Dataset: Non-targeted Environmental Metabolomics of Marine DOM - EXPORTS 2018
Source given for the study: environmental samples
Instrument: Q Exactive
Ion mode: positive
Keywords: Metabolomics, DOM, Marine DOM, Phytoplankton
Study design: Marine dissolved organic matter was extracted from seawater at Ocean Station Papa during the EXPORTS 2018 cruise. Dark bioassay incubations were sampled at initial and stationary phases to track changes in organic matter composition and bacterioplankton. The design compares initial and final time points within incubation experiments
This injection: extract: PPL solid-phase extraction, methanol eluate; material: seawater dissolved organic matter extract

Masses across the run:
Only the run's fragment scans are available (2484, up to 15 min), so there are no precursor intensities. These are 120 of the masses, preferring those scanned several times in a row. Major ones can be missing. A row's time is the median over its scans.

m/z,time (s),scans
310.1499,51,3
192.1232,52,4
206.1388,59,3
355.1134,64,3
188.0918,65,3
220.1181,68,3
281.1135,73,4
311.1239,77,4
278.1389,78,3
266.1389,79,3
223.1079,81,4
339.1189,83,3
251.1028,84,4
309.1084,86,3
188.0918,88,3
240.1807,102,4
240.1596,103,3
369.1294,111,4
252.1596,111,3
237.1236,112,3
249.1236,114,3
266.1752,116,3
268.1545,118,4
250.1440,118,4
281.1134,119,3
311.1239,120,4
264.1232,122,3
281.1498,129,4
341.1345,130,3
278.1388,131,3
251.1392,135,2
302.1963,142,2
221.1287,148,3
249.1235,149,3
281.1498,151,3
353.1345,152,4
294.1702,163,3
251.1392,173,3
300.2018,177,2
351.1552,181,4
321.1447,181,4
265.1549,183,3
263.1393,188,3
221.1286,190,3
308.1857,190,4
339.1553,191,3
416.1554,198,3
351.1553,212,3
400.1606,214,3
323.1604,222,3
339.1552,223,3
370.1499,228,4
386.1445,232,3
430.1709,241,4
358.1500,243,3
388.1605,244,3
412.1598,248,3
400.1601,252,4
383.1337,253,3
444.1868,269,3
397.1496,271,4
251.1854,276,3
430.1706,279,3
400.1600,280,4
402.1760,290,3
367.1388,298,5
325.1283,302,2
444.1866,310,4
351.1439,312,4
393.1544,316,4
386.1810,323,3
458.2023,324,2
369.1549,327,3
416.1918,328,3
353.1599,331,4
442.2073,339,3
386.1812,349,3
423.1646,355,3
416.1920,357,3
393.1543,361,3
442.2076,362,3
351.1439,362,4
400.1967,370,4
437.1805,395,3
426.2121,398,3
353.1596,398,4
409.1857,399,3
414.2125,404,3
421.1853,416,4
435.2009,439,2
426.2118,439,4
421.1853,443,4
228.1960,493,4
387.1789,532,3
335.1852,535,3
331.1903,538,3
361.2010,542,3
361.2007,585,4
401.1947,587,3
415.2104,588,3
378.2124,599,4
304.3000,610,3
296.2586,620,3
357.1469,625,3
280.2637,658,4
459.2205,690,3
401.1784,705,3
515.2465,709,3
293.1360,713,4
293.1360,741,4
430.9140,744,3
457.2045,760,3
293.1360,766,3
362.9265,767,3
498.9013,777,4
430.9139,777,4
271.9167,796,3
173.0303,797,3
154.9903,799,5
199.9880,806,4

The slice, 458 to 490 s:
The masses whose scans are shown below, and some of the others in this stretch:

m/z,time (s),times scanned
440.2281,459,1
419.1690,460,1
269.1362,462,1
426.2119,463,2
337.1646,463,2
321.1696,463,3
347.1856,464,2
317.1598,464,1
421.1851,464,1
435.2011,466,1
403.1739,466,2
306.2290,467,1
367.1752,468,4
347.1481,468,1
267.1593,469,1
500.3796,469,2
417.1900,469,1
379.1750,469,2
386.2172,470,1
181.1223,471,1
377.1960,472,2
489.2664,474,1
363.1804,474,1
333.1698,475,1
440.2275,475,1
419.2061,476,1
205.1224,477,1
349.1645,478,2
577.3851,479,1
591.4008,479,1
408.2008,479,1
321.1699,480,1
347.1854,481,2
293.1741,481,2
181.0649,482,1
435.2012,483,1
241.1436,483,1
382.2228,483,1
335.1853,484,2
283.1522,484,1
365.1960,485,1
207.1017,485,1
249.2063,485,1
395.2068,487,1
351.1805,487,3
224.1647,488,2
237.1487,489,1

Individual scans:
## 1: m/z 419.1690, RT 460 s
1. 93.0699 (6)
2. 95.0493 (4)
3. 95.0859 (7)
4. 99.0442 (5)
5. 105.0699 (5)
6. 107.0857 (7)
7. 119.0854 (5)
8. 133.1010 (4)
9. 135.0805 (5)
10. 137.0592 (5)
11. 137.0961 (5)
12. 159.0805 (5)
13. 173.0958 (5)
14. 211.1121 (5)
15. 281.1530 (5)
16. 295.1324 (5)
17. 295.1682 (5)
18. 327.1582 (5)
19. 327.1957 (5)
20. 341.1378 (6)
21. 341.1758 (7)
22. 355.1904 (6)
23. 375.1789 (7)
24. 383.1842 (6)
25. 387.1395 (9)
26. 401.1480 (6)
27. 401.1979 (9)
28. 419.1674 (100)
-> Best ion formula, uncertain: C20H28NaO8+. Another ion of the same compound would help confirm this.
Peaks:
419.1674 precursor
375.1789 C19H28NaO6+ loss of CO2
341.1378 C20H21O5+
295.1324 C19H19O3+
281.1530 C19H21O2+
211.1121 C15H15O+
173.0958 C12H13O+
159.0805 C11H11O+
137.0961 C9H13O+
137.0592 C8H9O2+
135.0805 C9H11O+
133.1010 C10H13+
119.0854 C9H11+
107.0857 C8H11+
105.0699 C8H9+
99.0442 C5H7O2+
95.0859 C7H11+
95.0493 C6H7O+
93.0699 C7H9+

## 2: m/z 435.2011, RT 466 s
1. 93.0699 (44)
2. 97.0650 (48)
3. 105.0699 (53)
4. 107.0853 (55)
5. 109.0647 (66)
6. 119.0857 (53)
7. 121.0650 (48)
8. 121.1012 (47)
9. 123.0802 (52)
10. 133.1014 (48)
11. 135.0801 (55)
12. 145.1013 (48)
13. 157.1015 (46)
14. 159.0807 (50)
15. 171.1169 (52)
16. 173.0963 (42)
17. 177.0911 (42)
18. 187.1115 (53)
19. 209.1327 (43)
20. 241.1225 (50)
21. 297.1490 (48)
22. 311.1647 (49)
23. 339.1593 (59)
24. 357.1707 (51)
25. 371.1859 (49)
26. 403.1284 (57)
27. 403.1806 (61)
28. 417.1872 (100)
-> Best ion formula, uncertain: C23H31O8+.
Peaks:
371.1859 C22H27O5+ loss of CH2O2 + H2O
357.1707 C21H25O5+ loss of C2H6O3
339.1593 C21H23O4+
311.1647 C20H23O3+
297.1490 C19H21O3+
241.1225 C16H17O2+
209.1327 C16H17+
187.1115 C13H15O+
177.0911 C11H13O2+
173.0963 C12H13O+
171.1169 C13H15+
159.0807 C11H11O+
157.1015 C12H13+
145.1013 C11H13+
135.0801 C9H11O+
133.1014 C10H13+
123.0802 C8H11O+
121.1012 C9H13+
121.0650 C8H9O+
119.0857 C9H11+
109.0647 C7H9O+
107.0853 C8H11+
105.0699 C8H9+
97.0650 C6H9O+
93.0699 C7H9+

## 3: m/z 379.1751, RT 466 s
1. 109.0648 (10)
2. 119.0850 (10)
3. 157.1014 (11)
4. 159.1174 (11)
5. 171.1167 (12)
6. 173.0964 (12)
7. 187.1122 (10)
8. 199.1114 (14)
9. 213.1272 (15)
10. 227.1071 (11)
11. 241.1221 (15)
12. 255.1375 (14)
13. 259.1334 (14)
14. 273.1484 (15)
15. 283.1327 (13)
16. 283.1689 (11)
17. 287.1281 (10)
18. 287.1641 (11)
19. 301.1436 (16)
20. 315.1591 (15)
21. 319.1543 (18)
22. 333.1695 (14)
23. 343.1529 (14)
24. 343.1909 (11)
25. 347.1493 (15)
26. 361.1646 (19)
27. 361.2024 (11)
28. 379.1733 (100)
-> The ion is C20H27O7+.
Peaks:
379.1733 precursor
361.1646 C20H25O6+ loss of H2O
347.1493 C19H23O6+ loss of CH4O
333.1695 C19H25O5+ loss of CH2O2
319.1543 C18H23O5+ loss of C2H4O2
315.1591 C19H23O4+ loss of CH2O2 + H2O
301.1436 C18H21O4+ loss of C2H6O3
287.1641 C18H23O3+ loss of C2H4O4
287.1281 C17H19O4+ loss of C3H8O3
283.1689 C19H23O2+ loss of CH4O5
283.1327 C18H19O3+
273.1484 C17H21O3+
259.1334 C16H19O3+
255.1375 C17H19O2+
241.1221 C16H17O2+
227.1071 C15H15O2+
213.1272 C15H17O+
199.1114 C14H15O+
187.1122 C13H15O+
173.0964 C12H13O+
171.1167 C13H15+
159.1174 C12H15+
157.1014 C12H13+
119.0850 C9H11+
109.0648 C7H9O+

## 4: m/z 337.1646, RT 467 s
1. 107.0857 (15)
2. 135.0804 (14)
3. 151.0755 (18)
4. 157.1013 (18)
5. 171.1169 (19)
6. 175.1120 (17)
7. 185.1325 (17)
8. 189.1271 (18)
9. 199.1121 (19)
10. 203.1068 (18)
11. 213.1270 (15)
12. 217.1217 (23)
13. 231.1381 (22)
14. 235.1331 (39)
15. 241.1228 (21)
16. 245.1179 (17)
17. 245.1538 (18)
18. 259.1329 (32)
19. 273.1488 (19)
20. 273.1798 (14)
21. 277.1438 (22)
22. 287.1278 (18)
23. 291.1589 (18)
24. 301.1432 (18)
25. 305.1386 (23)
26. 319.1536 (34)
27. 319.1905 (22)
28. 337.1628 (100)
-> The ion is C18H25O6+.
Peaks:
337.1628 precursor
319.1536 C18H23O5+ loss of H2O
305.1386 C17H21O5+ loss of CH4O
301.1432 C18H21O4+ loss of 2 H2O
291.1589 C17H23O4+ loss of CH2O2
287.1278 C17H19O4+
277.1438 C16H21O4+ loss of C2H4O2
273.1488 C17H21O3+ loss of CH2O2 + H2O
259.1329 C16H19O3+ loss of C2H6O3
245.1538 C16H21O2+ loss of C2H4O4
245.1179 C15H17O3+ loss of C3H8O3
241.1228 C16H17O2+
235.1331 C14H19O3+
231.1381 C15H19O2+
217.1217 C14H17O2+
213.1270 C15H17O+
203.1068 C13H15O2+
199.1121 C14H15O+
189.1271 C13H17O+
185.1325 C14H17+
175.1120 C12H15O+
171.1169 C13H15+
157.1013 C12H13+
151.0755 C9H11O2+
135.0804 C9H11O+
107.0857 C8H11+

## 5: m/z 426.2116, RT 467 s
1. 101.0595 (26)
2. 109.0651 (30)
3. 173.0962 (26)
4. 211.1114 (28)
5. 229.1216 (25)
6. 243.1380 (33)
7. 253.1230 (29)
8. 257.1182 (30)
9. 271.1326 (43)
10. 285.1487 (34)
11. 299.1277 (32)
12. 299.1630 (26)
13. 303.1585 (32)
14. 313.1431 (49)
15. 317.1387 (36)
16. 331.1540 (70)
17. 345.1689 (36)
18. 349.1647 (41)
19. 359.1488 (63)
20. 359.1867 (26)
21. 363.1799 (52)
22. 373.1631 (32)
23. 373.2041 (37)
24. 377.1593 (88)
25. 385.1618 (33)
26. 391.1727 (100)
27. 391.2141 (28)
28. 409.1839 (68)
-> Likely formula C21H28O8 ([M+NH4]+, ion C21H32NO8+).
Peaks:
377.1593 C20H25O7+
363.1799 C20H27O6+ loss of CH5NO2
359.1488 C20H23O6+
349.1647 C19H25O6+ loss of C2H7NO2
345.1689 C20H25O5+
331.1540 C19H23O5+
317.1387 C18H21O5+
313.1431 C19H21O4+
303.1585 C18H23O4+
299.1277 C18H19O4+
285.1487 C18H21O3+
243.1380 C16H19O2+
229.1216 C15H17O2+
211.1114 C15H15O+
173.0962 C12H13O+
109.0651 C7H9O+
101.0595 C5H9O2+

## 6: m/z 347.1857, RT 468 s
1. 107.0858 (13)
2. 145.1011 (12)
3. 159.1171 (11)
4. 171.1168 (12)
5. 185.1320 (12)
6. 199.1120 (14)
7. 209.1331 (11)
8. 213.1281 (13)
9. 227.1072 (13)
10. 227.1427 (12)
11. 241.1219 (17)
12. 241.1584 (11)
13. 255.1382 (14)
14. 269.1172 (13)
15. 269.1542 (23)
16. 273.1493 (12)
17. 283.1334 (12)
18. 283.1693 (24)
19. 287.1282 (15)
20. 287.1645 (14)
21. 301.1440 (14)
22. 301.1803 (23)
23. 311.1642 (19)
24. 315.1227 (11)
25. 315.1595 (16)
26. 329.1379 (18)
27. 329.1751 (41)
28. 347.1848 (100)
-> The ion is C20H27O5+.
Peaks:
347.1848 precursor
329.1751 C20H25O4+ loss of H2O
315.1595 C19H23O4+ loss of CH4O
311.1642 C20H23O3+ loss of 2 H2O
301.1803 C19H25O3+ loss of CH2O2
301.1440 C18H21O4+ loss of C2H6O
287.1645 C18H23O3+ loss of C2H4O2
287.1282 C17H19O4+ loss of C3H8O
283.1693 C19H23O2+ loss of CH2O2 + H2O
283.1334 C18H19O3+
273.1493 C17H21O3+ loss of C3H6O2
269.1542 C18H21O2+ loss of C2H6O3
269.1172 C17H17O3+
255.1382 C17H19O2+ loss of C3H8O3
241.1584 C17H21O+
241.1219 C16H17O2+
227.1427 C16H19O+
227.1072 C15H15O2+
213.1281 C15H17O+
209.1331 C16H17+
199.1120 C14H15O+
185.1320 C14H17+
171.1168 C13H15+
159.1171 C12H15+
145.1011 C11H13+
107.0858 C8H11+

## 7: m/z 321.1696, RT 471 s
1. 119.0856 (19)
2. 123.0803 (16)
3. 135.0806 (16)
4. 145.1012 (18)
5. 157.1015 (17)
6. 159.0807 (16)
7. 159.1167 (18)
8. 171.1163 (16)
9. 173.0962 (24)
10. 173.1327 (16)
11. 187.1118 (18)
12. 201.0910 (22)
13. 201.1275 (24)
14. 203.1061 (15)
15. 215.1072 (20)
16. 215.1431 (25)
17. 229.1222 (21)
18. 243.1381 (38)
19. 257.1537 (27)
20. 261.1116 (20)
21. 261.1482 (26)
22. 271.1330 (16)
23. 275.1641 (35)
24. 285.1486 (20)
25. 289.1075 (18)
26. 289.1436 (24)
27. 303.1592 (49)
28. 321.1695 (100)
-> Likely formula C18H24O5 ([M+H]+, ion C18H25O5+).
Peaks:
321.1695 precursor
303.1592 C18H23O4+ loss of H2O
289.1436 C17H21O4+ loss of CH4O
285.1486 C18H21O3+ loss of 2 H2O
275.1641 C17H23O3+ loss of CH2O2
271.1330 C17H19O3+
261.1482 C16H21O3+ loss of C2H4O2
261.1116 C15H17O4+ loss of C3H8O
257.1537 C17H21O2+ loss of CH2O2 + H2O
243.1381 C16H19O2+ loss of C2H6O3
229.1222 C15H17O2+ loss of C3H8O3
215.1431 C15H19O+
215.1072 C14H15O2+
203.1061 C13H15O2+
201.1275 C14H17O+
201.0910 C13H13O2+
187.1118 C13H15O+
173.1327 C13H17+
173.0962 C12H13O+
171.1163 C13H15+
159.1167 C12H15+
159.0807 C11H11O+
157.1015 C12H13+
145.1012 C11H13+
135.0806 C9H11O+
123.0803 C8H11O+
119.0856 C9H11+

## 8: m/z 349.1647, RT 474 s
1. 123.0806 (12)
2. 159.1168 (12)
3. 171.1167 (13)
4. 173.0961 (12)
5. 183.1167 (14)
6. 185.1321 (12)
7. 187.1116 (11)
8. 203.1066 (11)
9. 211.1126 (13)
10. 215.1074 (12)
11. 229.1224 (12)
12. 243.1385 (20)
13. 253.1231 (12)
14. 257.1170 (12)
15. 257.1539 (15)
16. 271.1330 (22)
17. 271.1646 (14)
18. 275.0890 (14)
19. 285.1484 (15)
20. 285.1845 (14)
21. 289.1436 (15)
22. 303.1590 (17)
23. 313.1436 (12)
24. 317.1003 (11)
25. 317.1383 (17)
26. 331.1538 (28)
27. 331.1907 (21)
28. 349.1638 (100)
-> The ion is C19H25O6+.
Peaks:
349.1638 precursor
331.1538 C19H23O5+ loss of H2O
317.1383 C18H21O5+ loss of CH4O
313.1436 C19H21O4+ loss of 2 H2O
303.1590 C18H23O4+ loss of CH2O2
289.1436 C17H21O4+ loss of C2H4O2
285.1484 C18H21O3+ loss of CH2O2 + H2O
271.1330 C17H19O3+ loss of C2H6O3
257.1539 C17H21O2+ loss of C2H4O4
257.1170 C16H17O3+ loss of C3H8O3
253.1231 C17H17O2+
243.1385 C16H19O2+
229.1224 C15H17O2+
215.1074 C14H15O2+
211.1126 C15H15O+
203.1066 C13H15O2+
187.1116 C13H15O+
185.1321 C14H17+
183.1167 C14H15+
173.0961 C12H13O+
171.1167 C13H15+
159.1168 C12H15+
123.0806 C8H11O+

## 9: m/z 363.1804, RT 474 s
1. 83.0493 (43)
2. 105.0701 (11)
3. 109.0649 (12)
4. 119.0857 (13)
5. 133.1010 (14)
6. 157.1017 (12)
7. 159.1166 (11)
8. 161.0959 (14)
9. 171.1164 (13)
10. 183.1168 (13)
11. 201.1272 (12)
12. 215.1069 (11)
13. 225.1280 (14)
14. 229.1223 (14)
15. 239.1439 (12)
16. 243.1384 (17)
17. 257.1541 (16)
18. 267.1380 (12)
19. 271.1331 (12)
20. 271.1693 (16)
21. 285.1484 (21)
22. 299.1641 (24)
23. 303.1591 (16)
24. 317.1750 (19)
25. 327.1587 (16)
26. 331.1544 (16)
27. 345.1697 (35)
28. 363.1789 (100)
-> The ion is C20H27O6+.
Peaks:
363.1789 precursor
345.1697 C20H25O5+ loss of H2O
331.1544 C19H23O5+ loss of CH4O
327.1587 C20H23O4+ loss of 2 H2O
317.1750 C19H25O4+ loss of CH2O2
303.1591 C18H23O4+ loss of C2H4O2
299.1641 C19H23O3+ loss of CH2O2 + H2O
285.1484 C18H21O3+ loss of C2H6O3
271.1693 C18H23O2+ loss of C2H4O4
271.1331 C17H19O3+ loss of C3H8O3
267.1380 C18H19O2+
257.1541 C17H21O2+
243.1384 C16H19O2+
239.1439 C17H19O+
229.1223 C15H17O2+
225.1280 C16H17O+
215.1069 C14H15O2+
201.1272 C14H17O+
183.1168 C14H15+
171.1164 C13H15+
161.0959 C11H13O+
159.1166 C12H15+
157.1017 C12H13+
133.1010 C10H13+
119.0857 C9H11+
109.0649 C7H9O+
105.0701 C8H9+
83.0493 C5H7O+

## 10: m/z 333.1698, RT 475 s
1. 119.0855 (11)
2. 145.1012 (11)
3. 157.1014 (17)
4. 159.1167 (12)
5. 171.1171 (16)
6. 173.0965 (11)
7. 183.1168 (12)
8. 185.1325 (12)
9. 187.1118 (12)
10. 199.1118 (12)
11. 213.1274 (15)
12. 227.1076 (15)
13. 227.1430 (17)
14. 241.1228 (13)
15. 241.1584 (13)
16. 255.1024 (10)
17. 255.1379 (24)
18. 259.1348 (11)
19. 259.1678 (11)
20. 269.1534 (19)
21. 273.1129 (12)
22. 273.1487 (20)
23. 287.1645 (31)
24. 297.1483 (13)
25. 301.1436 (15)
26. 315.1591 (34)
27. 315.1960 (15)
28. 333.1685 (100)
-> The ion is C19H25O5+.
Peaks:
333.1685 precursor
315.1591 C19H23O4+ loss of H2O
301.1436 C18H21O4+ loss of CH4O
297.1483 C19H21O3+ loss of 2 H2O
287.1645 C18H23O3+ loss of CH2O2
273.1487 C17H21O3+ loss of C2H4O2
273.1129 C16H17O4+ loss of C3H8O
269.1534 C18H21O2+ loss of CH2O2 + H2O
255.1379 C17H19O2+ loss of C2H6O3
255.1024 C16H15O3+
241.1584 C17H21O+ loss of C2H4O4
241.1228 C16H17O2+ loss of C3H8O3
227.1430 C16H19O+
227.1076 C15H15O2+
213.1274 C15H17O+
199.1118 C14H15O+
187.1118 C13H15O+
185.1325 C14H17+
183.1168 C14H15+
173.0965 C12H13O+
171.1171 C13H15+
159.1167 C12H15+
157.1014 C12H13+
145.1012 C11H13+
119.0855 C9H11+

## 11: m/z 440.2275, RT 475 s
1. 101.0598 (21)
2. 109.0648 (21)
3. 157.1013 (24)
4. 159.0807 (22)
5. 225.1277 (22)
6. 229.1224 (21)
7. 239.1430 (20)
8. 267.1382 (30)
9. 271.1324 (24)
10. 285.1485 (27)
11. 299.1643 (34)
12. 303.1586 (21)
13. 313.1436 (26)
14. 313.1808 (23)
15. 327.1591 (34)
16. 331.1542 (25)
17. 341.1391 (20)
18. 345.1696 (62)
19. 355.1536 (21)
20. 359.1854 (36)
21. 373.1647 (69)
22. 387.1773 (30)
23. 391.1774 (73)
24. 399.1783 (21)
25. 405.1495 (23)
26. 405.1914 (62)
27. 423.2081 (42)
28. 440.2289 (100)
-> Likely formula C22H30O8 ([M+NH4]+, ion C22H34NO8+).
Peaks:
440.2289 precursor
405.1914 C22H29O7+ loss of H2O + NH3
373.1647 C21H25O6+
359.1854 C21H27O5+
355.1536 C21H23O5+
345.1696 C20H25O5+
341.1391 C20H21O5+
331.1542 C19H23O5+
327.1591 C20H23O4+
313.1808 C20H25O3+
313.1436 C19H21O4+
303.1586 C18H23O4+
299.1643 C19H23O3+
239.1430 C17H19O+
229.1224 C15H17O2+
225.1277 C16H17O+
159.0807 C11H11O+
157.1013 C12H13+
109.0648 C7H9O+
101.0598 C5H9O2+

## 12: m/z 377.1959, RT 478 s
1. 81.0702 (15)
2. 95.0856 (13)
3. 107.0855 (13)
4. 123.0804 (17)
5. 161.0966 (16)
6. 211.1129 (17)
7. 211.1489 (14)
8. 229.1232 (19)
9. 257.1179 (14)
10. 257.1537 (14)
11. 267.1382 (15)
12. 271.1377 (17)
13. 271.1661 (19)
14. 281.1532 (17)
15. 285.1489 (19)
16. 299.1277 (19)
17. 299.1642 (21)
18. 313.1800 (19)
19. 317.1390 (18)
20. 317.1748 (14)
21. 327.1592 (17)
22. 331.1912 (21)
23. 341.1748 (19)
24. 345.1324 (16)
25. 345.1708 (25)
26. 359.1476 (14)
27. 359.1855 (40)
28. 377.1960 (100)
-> The ion is C21H29O6+. Class: Prenol lipids.
Peaks:
377.1960 precursor
359.1855 C21H27O5+ loss of H2O
345.1708 C20H25O5+ loss of CH4O
341.1748 C21H25O4+ loss of 2 H2O
331.1912 C20H27O4+ loss of CH2O2
327.1592 C20H23O4+
317.1748 C19H25O4+ loss of C2H4O2
317.1390 C18H21O5+ loss of C3H8O
313.1800 C20H25O3+ loss of CH2O2 + H2O
299.1642 C19H23O3+ loss of C2H6O3
299.1277 C18H19O4+
285.1489 C18H21O3+ loss of C3H8O3
281.1532 C19H21O2+
267.1382 C18H19O2+
257.1537 C17H21O2+
257.1179 C16H17O3+
229.1232 C15H17O2+
211.1489 C16H19+
161.0966 C11H13O+
123.0804 C8H11O+
107.0855 C8H11+
95.0856 C7H11+
81.0702 C6H9+

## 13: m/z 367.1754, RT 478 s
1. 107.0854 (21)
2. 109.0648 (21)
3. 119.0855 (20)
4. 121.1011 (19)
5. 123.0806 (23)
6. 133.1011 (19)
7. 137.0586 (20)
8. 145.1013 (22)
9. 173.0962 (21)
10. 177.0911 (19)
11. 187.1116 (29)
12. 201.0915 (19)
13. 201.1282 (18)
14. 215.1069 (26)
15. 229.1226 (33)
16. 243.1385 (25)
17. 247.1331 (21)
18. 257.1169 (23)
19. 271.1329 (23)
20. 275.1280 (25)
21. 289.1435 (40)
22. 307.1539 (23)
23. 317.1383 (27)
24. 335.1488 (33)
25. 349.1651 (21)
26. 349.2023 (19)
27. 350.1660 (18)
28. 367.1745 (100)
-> Likely formula C19H26O7 ([M+H]+, ion C19H27O7+).
Peaks:
367.1745 precursor
349.1651 C19H25O6+ loss of H2O
335.1488 C18H23O6+ loss of CH4O
317.1383 C18H21O5+
307.1539 C17H23O5+ loss of C2H4O2
289.1435 C17H21O4+ loss of C2H6O3
275.1280 C16H19O4+ loss of C3H8O3
271.1329 C17H19O3+
257.1169 C16H17O3+
247.1331 C15H19O3+
243.1385 C16H19O2+
229.1226 C15H17O2+
215.1069 C14H15O2+
201.1282 C14H17O+
201.0915 C13H13O2+
187.1116 C13H15O+
177.0911 C11H13O2+
173.0962 C12H13O+
145.1013 C11H13+
133.1011 C10H13+
123.0806 C8H11O+
121.1011 C9H13+
119.0855 C9H11+
109.0648 C7H9O+
107.0854 C8H11+

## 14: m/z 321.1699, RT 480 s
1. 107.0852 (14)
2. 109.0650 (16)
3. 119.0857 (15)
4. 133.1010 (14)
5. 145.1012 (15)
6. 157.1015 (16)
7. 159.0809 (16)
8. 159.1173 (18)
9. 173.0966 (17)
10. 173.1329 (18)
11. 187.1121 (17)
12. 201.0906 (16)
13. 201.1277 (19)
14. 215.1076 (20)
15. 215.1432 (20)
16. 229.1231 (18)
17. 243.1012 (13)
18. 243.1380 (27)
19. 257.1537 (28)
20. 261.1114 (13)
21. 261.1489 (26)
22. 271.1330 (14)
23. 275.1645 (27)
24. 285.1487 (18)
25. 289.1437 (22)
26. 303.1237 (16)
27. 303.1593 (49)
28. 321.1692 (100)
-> The ion is C18H25O5+.
Peaks:
321.1692 precursor
303.1593 C18H23O4+ loss of H2O
289.1437 C17H21O4+ loss of CH4O
285.1487 C18H21O3+ loss of 2 H2O
275.1645 C17H23O3+ loss of CH2O2
271.1330 C17H19O3+
261.1489 C16H21O3+ loss of C2H4O2
261.1114 C15H17O4+ loss of C3H8O
257.1537 C17H21O2+ loss of CH2O2 + H2O
243.1380 C16H19O2+ loss of C2H6O3
243.1012 C15H15O3+
229.1231 C15H17O2+ loss of C3H8O3
215.1432 C15H19O+
215.1076 C14H15O2+
201.1277 C14H17O+
201.0906 C13H13O2+
187.1121 C13H15O+
173.1329 C13H17+
173.0966 C12H13O+
159.1173 C12H15+
159.0809 C11H11O+
157.1015 C12H13+
145.1012 C11H13+
133.1010 C10H13+
119.0857 C9H11+
109.0650 C7H9O+
107.0852 C8H11+

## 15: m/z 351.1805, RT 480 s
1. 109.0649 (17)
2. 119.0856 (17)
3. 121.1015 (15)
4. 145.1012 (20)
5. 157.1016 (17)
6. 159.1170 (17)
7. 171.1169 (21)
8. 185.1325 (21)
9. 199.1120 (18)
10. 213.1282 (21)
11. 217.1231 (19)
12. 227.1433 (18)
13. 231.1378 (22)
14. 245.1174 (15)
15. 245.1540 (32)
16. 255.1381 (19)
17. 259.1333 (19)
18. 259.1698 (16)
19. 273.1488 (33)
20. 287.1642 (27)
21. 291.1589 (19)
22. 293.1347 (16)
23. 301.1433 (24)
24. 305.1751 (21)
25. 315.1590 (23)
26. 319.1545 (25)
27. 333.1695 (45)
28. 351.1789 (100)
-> Likely formula C19H26O6 ([M+H]+, ion C19H27O6+).
Peaks:
351.1789 precursor
333.1695 C19H25O5+ loss of H2O
319.1545 C18H23O5+ loss of CH4O
315.1590 C19H23O4+ loss of 2 H2O
305.1751 C18H25O4+ loss of CH2O2
301.1433 C18H21O4+
291.1589 C17H23O4+ loss of C2H4O2
287.1642 C18H23O3+ loss of CH2O2 + H2O
273.1488 C17H21O3+ loss of C2H6O3
259.1698 C17H23O2+ loss of C2H4O4
259.1333 C16H19O3+ loss of C3H8O3
255.1381 C17H19O2+
245.1540 C16H21O2+
245.1174 C15H17O3+
231.1378 C15H19O2+
227.1433 C16H19O+
217.1231 C14H17O2+
213.1282 C15H17O+
199.1120 C14H15O+
185.1325 C14H17+
171.1169 C13H15+
159.1170 C12H15+
157.1016 C12H13+
145.1012 C11H13+
121.1015 C9H13+
119.0856 C9H11+
109.0649 C7H9O+

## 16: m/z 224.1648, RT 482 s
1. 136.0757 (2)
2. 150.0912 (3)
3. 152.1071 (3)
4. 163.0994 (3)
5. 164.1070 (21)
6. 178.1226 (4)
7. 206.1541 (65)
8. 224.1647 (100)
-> Likely formula C13H21NO2 ([M+H]+, ion C13H22NO2+).
Peaks:
224.1647 precursor
206.1541 C13H20NO+ loss of H2O
178.1226 C11H16NO+ loss of C2H6O
164.1070 C10H14NO+ loss of C3H8O
152.1071 C9H14NO+ loss of C4H8O
150.0912 C9H12NO+ loss of C4H10O

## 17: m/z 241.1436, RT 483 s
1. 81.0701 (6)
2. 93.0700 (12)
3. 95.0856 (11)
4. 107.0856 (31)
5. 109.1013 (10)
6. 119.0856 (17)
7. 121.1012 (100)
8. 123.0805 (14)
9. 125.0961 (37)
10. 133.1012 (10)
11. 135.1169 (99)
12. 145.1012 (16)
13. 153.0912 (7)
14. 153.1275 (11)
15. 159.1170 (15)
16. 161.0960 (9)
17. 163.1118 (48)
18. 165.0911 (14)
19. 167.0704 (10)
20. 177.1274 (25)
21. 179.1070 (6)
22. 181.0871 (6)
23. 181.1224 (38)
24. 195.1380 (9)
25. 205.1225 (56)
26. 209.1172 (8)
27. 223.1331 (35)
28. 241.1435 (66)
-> Likely formula C13H20O4 ([M+H]+, ion C13H21O4+).
Peaks:
241.1435 precursor
223.1331 C13H19O3+ loss of H2O
209.1172 C12H17O3+ loss of CH4O
205.1225 C13H17O2+ loss of 2 H2O
195.1380 C12H19O2+ loss of CH2O2
181.1224 C11H17O2+ loss of C2H4O2
179.1070 C11H15O2+ loss of C2H6O2
177.1274 C12H17O+ loss of CH2O2 + H2O
167.0704 C9H11O3+ loss of C4H10O
165.0911 C10H13O2+ loss of C3H8O2
163.1118 C11H15O+ loss of C2H6O3
161.0960 C11H13O+
159.1170 C12H15+
153.1275 C10H17O+ loss of C3H4O3
153.0912 C9H13O2+ loss of C4H8O2
145.1012 C11H13+
135.1169 C10H15+
133.1012 C10H13+
125.0961 C8H13O+
123.0805 C8H11O+
121.1012 C9H13+
119.0856 C9H11+
109.1013 C8H13+
107.0856 C8H11+
95.0856 C7H11+
93.0700 C7H9+
81.0701 C6H9+

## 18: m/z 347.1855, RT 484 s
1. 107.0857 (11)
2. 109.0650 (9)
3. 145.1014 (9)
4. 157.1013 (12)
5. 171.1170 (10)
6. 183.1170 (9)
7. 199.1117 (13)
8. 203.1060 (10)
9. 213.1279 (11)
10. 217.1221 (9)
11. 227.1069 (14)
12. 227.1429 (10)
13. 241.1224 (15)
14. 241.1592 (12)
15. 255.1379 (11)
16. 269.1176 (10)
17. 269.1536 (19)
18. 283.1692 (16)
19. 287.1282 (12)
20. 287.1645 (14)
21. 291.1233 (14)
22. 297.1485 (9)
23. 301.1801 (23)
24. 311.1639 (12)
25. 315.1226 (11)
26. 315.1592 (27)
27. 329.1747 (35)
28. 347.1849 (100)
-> The ion is C20H27O5+.
Peaks:
347.1849 precursor
329.1747 C20H25O4+ loss of H2O
315.1592 C19H23O4+ loss of CH4O
311.1639 C20H23O3+ loss of 2 H2O
301.1801 C19H25O3+ loss of CH2O2
297.1485 C19H21O3+
291.1233 C16H19O5+ loss of C4H8
287.1645 C18H23O3+ loss of C2H4O2
287.1282 C17H19O4+ loss of C3H8O
283.1692 C19H23O2+ loss of CH2O2 + H2O
269.1536 C18H21O2+ loss of C2H6O3
269.1176 C17H17O3+
255.1379 C17H19O2+ loss of C3H8O3
241.1592 C17H21O+
241.1224 C16H17O2+
227.1429 C16H19O+
227.1069 C15H15O2+
217.1221 C14H17O2+
213.1279 C15H17O+
203.1060 C13H15O2+
199.1117 C14H15O+
183.1170 C14H15+
171.1170 C13H15+
157.1013 C12H13+
145.1014 C11H13+
109.0650 C7H9O+
107.0857 C8H11+

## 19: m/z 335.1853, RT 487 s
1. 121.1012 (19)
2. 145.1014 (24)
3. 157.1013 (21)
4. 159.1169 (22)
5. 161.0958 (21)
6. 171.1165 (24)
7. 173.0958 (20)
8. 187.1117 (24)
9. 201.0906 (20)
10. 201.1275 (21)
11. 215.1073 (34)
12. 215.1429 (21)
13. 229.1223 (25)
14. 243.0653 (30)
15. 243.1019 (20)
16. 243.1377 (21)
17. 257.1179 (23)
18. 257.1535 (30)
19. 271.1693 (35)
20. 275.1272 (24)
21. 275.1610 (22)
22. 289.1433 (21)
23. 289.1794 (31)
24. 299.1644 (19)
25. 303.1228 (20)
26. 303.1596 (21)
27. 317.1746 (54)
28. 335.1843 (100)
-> The ion is C19H27O5+.
Peaks:
335.1843 precursor
317.1746 C19H25O4+ loss of H2O
303.1596 C18H23O4+ loss of CH4O
299.1644 C19H23O3+ loss of 2 H2O
289.1794 C18H25O3+ loss of CH2O2
289.1433 C17H21O4+ loss of C2H6O
275.1272 C16H19O4+ loss of C3H8O
271.1693 C18H23O2+ loss of CH2O2 + H2O
257.1535 C17H21O2+ loss of C2H6O3
257.1179 C16H17O3+
243.1377 C16H19O2+ loss of C3H8O3
229.1223 C15H17O2+
215.1429 C15H19O+
215.1073 C14H15O2+
201.1275 C14H17O+
201.0906 C13H13O2+
187.1117 C13H15O+
173.0958 C12H13O+
171.1165 C13H15+
161.0958 C11H13O+
159.1169 C12H15+
157.1013 C12H13+
145.1014 C11H13+
121.1012 C9H13+

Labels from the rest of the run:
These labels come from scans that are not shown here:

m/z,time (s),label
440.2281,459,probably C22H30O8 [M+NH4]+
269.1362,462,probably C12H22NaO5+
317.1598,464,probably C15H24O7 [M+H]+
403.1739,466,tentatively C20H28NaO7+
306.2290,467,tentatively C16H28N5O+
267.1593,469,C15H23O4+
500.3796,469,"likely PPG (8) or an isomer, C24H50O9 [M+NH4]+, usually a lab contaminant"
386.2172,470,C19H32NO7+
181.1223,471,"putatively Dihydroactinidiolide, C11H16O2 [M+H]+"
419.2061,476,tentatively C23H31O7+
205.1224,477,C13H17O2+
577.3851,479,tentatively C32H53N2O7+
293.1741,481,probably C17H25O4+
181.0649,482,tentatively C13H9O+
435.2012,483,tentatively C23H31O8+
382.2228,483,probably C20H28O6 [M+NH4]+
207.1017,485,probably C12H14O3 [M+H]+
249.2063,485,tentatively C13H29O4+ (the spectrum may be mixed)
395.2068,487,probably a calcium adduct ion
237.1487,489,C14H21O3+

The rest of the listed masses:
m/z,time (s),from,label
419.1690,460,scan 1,tentatively C20H28NaO8+
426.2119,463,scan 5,probably C21H28O8 [M+NH4]+
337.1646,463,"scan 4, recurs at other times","C18H25O6+ (perhaps background, or a peak's tail)"
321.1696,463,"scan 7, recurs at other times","probably C18H24O5 [M+H]+ (perhaps background, or a peak's tail)"
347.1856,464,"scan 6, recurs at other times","C20H27O5+ (perhaps background, or a peak's tail)"
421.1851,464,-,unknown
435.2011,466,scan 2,tentatively C23H31O8+
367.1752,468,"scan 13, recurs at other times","probably C19H26O7 [M+H]+ (perhaps background, or a peak's tail)"
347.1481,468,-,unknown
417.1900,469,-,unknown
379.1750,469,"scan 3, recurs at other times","C20H27O7+ (perhaps background, or a peak's tail)"
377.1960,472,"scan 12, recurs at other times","C21H29O6+ (perhaps background, or a peak's tail)"
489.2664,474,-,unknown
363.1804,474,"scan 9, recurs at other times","C20H27O6+ (perhaps background, or a peak's tail)"
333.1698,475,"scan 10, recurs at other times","C19H25O5+ (perhaps background, or a peak's tail)"
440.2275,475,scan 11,probably C22H30O8 [M+NH4]+
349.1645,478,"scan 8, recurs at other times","C19H25O6+ (perhaps background, or a peak's tail)"
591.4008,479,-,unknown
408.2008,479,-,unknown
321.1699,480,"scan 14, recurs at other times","C18H25O5+ (perhaps background, or a peak's tail)"
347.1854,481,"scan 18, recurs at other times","C20H27O5+ (perhaps background, or a peak's tail)"
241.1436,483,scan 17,probably C13H20O4 [M+H]+
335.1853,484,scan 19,C19H27O5+
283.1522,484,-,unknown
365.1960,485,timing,probably [M+H]+ of the molecule that gives 382.2228 (C20H28O6)
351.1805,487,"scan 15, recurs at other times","probably C19H26O6 [M+H]+ (perhaps background, or a peak's tail)"
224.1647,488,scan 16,probably C13H21NO2 [M+H]+

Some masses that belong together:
- At 483 s, 2 masses probably come from one molecule, C20H28O6: 382.2228 [M+NH4]+ and 365.1960 [M+H]+.